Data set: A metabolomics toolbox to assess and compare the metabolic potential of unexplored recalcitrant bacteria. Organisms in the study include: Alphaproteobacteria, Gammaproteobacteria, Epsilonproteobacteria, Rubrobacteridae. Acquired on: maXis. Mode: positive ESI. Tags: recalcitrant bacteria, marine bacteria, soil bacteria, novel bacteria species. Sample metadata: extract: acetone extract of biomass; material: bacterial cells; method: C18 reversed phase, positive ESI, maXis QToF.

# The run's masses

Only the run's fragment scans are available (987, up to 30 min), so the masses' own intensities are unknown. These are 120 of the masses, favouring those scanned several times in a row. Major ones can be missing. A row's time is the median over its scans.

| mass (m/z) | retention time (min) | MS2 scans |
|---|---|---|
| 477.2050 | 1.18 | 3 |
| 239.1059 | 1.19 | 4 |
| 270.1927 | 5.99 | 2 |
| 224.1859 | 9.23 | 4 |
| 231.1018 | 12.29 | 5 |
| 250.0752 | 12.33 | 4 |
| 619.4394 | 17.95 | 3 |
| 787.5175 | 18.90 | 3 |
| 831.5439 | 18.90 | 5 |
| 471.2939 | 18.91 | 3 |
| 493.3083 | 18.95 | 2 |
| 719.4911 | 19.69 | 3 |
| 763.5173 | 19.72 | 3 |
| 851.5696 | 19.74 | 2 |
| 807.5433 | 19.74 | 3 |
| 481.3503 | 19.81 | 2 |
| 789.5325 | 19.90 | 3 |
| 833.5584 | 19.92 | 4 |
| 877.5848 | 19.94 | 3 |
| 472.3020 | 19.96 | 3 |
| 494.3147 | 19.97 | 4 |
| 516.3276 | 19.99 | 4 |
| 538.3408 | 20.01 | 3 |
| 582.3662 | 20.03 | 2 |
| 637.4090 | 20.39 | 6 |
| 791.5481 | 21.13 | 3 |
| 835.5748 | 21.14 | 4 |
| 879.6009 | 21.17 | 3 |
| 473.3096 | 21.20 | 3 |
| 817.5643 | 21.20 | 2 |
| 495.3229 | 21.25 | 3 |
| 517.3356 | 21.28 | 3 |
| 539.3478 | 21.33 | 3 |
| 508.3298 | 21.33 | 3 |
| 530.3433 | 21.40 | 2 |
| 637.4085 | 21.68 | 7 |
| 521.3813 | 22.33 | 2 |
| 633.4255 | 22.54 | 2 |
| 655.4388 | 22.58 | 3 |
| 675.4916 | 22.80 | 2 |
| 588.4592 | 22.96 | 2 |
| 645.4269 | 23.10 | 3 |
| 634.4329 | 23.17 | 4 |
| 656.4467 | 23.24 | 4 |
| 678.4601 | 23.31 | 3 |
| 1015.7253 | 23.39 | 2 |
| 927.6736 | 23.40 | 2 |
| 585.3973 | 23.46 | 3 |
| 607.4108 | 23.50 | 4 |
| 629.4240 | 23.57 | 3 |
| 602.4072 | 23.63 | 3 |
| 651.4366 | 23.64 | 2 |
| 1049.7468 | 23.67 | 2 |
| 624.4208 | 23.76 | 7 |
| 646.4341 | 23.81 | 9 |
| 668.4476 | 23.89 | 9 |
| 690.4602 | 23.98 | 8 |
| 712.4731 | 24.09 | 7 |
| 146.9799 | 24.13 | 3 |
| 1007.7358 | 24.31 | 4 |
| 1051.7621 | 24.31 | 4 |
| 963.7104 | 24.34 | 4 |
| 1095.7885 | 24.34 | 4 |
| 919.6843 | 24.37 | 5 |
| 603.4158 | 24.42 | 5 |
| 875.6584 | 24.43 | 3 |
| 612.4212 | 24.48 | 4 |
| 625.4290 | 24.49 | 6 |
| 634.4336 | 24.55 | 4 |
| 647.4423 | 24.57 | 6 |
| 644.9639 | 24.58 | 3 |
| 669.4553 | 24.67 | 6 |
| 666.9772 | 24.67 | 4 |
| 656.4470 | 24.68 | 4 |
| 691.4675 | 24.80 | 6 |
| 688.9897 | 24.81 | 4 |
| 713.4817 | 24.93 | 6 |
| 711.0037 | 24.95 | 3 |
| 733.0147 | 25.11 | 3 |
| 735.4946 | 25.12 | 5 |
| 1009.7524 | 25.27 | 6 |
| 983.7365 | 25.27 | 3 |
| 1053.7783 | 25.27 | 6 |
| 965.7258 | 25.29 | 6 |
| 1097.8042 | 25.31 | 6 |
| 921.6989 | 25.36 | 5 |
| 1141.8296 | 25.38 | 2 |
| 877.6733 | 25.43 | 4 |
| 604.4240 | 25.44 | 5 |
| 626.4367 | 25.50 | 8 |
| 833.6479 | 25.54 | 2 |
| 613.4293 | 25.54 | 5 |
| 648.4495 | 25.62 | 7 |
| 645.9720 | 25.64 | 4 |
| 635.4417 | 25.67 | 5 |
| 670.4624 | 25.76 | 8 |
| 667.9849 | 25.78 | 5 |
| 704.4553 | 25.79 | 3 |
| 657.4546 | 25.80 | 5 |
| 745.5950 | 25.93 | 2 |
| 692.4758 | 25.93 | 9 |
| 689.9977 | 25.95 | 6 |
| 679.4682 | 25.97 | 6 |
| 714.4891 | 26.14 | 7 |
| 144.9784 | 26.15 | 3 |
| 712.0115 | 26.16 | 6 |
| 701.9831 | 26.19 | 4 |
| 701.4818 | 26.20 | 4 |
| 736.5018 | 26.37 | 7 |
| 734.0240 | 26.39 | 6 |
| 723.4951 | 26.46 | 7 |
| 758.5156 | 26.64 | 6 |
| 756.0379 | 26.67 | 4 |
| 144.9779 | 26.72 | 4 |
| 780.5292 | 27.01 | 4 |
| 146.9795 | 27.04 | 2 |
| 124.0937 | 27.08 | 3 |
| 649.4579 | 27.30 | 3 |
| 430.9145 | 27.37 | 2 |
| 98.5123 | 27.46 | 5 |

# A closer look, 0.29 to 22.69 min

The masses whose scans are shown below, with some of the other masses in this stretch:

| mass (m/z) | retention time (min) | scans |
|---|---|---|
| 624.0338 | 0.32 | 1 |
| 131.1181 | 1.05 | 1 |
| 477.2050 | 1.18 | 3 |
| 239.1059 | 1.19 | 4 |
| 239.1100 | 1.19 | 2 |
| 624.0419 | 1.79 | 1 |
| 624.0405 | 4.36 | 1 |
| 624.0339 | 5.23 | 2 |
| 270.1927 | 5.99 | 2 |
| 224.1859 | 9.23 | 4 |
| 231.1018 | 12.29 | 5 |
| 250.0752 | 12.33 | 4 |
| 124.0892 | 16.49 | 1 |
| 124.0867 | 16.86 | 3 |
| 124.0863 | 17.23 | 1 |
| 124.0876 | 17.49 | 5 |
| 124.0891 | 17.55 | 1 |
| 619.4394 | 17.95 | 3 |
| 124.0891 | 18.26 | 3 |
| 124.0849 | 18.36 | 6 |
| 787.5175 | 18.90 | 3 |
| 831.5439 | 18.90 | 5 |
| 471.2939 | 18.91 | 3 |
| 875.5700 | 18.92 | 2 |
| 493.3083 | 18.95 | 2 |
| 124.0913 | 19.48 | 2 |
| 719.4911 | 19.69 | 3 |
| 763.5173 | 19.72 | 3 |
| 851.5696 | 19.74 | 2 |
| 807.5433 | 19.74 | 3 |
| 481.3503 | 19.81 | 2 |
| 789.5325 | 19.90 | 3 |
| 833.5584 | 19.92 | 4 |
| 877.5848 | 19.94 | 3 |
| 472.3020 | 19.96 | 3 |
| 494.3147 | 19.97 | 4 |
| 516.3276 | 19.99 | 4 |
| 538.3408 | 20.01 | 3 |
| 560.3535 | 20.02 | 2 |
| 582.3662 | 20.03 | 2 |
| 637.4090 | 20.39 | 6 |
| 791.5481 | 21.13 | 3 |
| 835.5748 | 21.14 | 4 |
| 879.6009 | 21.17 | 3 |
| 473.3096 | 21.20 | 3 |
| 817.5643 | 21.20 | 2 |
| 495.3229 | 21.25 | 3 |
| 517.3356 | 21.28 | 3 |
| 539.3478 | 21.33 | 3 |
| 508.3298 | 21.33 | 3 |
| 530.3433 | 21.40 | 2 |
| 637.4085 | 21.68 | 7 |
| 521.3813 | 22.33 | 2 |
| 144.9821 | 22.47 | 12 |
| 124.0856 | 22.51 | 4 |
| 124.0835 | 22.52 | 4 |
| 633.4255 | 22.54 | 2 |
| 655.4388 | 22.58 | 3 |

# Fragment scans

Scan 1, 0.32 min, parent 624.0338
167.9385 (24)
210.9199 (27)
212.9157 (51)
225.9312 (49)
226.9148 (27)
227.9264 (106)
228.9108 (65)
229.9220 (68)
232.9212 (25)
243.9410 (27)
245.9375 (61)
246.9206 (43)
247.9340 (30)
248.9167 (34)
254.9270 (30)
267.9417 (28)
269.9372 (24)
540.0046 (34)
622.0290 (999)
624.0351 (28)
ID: Likely inorganic or metal-containing ion. Confidence 0.80.

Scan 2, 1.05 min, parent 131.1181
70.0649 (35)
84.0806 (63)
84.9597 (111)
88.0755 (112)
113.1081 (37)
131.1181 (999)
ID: Precursor loses H2O to 113.1081. Tentatively 1-Piperazineethanol, OCCN1CCNCC1 (C6H14N2O, [M+H]+). Confidence 0.68.
Candidates for C6H14N2O [M+H]+, with the chance of each:
- 1-Piperazineethanol, OCCN1CCNCC1: 0.68
- none of these: 0.32

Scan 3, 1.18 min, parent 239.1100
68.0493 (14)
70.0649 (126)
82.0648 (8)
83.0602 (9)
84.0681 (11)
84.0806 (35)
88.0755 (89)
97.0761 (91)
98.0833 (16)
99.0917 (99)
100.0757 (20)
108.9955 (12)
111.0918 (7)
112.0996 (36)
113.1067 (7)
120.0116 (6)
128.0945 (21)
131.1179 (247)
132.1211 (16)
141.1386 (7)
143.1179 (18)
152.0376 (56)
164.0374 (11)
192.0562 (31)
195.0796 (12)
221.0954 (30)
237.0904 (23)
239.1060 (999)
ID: Low-mass fragments fit 99.0917 C5H11N2+, 97.0761 C5H9N2+, 88.0755 C4H10NO+, 84.0806 C5H10N+, 70.0649 C4H8N+.

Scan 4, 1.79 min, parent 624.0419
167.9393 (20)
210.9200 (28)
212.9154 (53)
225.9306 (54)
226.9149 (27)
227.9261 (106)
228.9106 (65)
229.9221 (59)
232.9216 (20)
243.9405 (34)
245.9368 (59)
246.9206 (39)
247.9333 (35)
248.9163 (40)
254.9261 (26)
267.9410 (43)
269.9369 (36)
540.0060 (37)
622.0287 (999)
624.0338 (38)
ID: Likely inorganic or metal-containing ion. Confidence 0.80.

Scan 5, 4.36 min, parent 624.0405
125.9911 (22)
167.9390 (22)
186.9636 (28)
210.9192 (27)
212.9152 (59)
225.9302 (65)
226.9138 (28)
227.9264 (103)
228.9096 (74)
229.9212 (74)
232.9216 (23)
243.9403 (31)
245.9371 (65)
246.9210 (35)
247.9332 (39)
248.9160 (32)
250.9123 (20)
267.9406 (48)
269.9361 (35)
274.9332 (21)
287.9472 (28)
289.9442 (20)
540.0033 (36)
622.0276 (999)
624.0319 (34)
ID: Likely inorganic or metal-containing ion. Confidence 0.80.

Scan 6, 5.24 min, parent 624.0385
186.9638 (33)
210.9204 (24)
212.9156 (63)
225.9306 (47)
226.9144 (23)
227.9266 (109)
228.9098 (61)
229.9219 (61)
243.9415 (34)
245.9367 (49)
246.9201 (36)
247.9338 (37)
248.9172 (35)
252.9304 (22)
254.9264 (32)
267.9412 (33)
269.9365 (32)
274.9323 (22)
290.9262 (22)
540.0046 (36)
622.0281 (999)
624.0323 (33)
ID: Likely inorganic or metal-containing ion. Confidence 0.80.

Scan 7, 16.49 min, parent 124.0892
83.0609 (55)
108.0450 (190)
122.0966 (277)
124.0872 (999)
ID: Tentative composition C6H10N3+.

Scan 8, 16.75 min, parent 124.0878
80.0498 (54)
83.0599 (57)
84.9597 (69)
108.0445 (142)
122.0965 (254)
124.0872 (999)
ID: Likely formula C6H9N3 ([M+H]+, ion C6H10N3+).

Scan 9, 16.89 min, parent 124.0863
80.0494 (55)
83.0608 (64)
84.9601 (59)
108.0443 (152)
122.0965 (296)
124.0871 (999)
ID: Tentative composition C6H10N3+.

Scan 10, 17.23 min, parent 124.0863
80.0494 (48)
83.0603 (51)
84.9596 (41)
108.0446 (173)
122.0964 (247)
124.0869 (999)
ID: Tentative composition C6H10N3+.

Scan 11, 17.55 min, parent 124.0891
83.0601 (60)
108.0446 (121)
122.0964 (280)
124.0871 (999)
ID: Tentative composition C6H10N3+.

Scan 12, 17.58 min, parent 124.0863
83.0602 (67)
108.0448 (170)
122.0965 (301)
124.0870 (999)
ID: Likely formula C6H9N3 ([M+H]+, ion C6H10N3+).

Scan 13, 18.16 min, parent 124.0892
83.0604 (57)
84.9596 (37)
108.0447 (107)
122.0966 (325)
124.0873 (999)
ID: Tentative composition C6H10N3+.

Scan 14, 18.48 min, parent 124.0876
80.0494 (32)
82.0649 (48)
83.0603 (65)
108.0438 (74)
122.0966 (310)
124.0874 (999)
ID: Tentative composition C6H10N3+.

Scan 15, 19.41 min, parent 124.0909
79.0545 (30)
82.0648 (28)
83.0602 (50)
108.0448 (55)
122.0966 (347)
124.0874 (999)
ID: No confident match or formula.

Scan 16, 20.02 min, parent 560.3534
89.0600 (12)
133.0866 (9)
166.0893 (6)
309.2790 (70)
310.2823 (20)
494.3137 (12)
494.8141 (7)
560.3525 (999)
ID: Low-mass fragments fit 133.0866 C6H13O3+, 89.0600 C4H9O2+.

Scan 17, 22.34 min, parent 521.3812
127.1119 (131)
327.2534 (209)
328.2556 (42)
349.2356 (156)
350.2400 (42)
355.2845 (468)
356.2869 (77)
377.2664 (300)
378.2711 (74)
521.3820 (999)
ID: Tentative composition C29H54NaO6+.

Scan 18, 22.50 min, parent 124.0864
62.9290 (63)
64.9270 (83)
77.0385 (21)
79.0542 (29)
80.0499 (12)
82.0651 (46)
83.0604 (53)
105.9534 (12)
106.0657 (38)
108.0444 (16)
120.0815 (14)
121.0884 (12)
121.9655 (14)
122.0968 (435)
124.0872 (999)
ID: Tentative composition C6H10N3+. This spectrum alone may not be enough to confirm it.

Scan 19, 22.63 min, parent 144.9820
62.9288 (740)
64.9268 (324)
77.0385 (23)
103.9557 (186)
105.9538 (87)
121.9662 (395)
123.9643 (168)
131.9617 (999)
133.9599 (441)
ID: Likely inorganic or metal-containing ion. Confidence 0.80.

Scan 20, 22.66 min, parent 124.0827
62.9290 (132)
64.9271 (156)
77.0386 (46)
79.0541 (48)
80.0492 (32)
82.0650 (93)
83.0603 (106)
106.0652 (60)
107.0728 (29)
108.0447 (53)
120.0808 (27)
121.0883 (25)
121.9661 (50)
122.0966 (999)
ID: Not annotated.

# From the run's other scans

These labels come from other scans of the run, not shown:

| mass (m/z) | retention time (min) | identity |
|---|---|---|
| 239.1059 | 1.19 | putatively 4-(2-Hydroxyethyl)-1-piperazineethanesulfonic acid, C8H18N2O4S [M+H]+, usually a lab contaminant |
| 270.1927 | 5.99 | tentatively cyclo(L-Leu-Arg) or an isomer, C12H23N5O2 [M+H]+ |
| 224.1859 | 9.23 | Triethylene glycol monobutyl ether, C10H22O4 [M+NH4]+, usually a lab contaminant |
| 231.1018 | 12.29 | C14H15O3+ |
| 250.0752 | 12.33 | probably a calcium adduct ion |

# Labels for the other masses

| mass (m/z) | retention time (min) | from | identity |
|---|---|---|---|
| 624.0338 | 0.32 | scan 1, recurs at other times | probably an inorganic or metal-containing ion (perhaps background, or a peak's tail) |
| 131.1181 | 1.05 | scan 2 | tentatively 1-Piperazineethanol, C6H14N2O [M+H]+, usually a lab contaminant |
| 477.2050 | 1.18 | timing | probably [2M+H]+ of the molecule that gives 239.1059 (C8H18N2O4S), usually a lab contaminant |
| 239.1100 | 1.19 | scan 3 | no label |
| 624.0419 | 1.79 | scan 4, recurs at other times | probably an inorganic or metal-containing ion (perhaps background, or a peak's tail) |
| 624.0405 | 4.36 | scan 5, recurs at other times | probably an inorganic or metal-containing ion (perhaps background, or a peak's tail) |
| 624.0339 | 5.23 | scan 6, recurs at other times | probably an inorganic or metal-containing ion (perhaps background, or a peak's tail) |
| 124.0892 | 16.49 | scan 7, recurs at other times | tentatively C6H10N3+ (perhaps background, or a peak's tail) |
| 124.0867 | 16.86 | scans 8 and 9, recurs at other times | probably C6H9N3 [M+H]+ (perhaps background, or a peak's tail) |
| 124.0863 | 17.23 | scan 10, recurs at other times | tentatively C6H10N3+ (perhaps background, or a peak's tail) |
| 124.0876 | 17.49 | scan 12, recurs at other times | probably C6H9N3 [M+H]+ (perhaps background, or a peak's tail) |
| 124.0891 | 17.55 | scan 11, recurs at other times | tentatively C6H10N3+ (perhaps background, or a peak's tail) |
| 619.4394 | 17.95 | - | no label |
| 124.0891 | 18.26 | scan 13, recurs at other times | tentatively C6H10N3+ (perhaps background, or a peak's tail) |
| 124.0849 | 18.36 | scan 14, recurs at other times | tentatively C6H10N3+ (perhaps background, or a peak's tail) |
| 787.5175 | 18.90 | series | probably a PEG-type polymer or detergent, in a series 44.026 Da apart in neutral mass |
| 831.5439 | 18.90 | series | probably a PEG-type polymer or detergent, in a series 44.026 Da apart in neutral mass |
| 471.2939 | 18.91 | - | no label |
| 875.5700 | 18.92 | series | probably a PEG-type polymer or detergent, in a series 44.026 Da apart in neutral mass |
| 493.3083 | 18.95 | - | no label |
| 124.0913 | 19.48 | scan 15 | no label |
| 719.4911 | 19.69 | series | probably a PEG-type polymer or detergent, in a series 44.026 Da apart in neutral mass |
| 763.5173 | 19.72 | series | probably a PEG-type polymer or detergent, in a series 44.026 Da apart in neutral mass |
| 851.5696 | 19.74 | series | probably a PEG-type polymer or detergent, in a series 44.026 Da apart in neutral mass |
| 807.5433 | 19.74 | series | probably a PEG-type polymer or detergent, in a series 44.026 Da apart in neutral mass |
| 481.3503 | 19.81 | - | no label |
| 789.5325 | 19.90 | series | probably a PEG-type polymer or detergent, in a series 44.026 Da apart in neutral mass |
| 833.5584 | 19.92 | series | probably a PEG-type polymer or detergent, in a series 44.026 Da apart in neutral mass |
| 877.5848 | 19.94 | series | probably a PEG-type polymer or detergent, in a series 44.026 Da apart in neutral mass |
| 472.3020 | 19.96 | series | probably a PEG-type polymer or detergent, in a series 44.026 Da apart in neutral mass |
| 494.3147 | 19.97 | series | probably a PEG-type polymer or detergent, in a series 44.026 Da apart in neutral mass |
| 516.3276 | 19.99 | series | probably a PEG-type polymer or detergent, in a series 44.026 Da apart in neutral mass |
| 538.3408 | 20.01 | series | probably a PEG-type polymer or detergent, in a series 44.026 Da apart in neutral mass |
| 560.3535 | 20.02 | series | probably a PEG-type polymer or detergent, in a series 44.026 Da apart in neutral mass |
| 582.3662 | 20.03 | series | probably a PEG-type polymer or detergent, in a series 44.026 Da apart in neutral mass |
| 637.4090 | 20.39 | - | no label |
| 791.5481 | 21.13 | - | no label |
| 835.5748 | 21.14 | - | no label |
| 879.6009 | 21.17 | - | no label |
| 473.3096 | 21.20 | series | probably a PEG-type polymer or detergent, in a series 44.026 Da apart in neutral mass |
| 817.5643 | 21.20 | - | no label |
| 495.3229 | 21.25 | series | probably a PEG-type polymer or detergent, in a series 44.026 Da apart in neutral mass |
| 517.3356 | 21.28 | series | probably a PEG-type polymer or detergent, in a series 44.026 Da apart in neutral mass |
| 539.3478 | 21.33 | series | probably a PEG-type polymer or detergent, in a series 44.026 Da apart in neutral mass |
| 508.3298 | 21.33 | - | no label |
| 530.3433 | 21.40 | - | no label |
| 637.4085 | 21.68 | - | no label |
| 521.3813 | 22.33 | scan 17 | tentatively C29H54NaO6+ |
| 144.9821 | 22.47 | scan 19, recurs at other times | probably an inorganic or metal-containing ion (perhaps background, or a peak's tail) |
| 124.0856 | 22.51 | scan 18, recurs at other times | tentatively C6H10N3+ (perhaps background, or a peak's tail) |
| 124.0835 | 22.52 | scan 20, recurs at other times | no label (perhaps background, or a peak's tail) |
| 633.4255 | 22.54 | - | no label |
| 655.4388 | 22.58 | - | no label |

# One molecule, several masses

- At 1.19 min, 2 masses probably come from one molecule, putatively 4-(2-Hydroxyethyl)-1-piperazineethanesulfonic acid (C8H18N2O4S), usually a lab contaminant: 239.1059 [M+H]+ and 477.2050 [2M+H]+.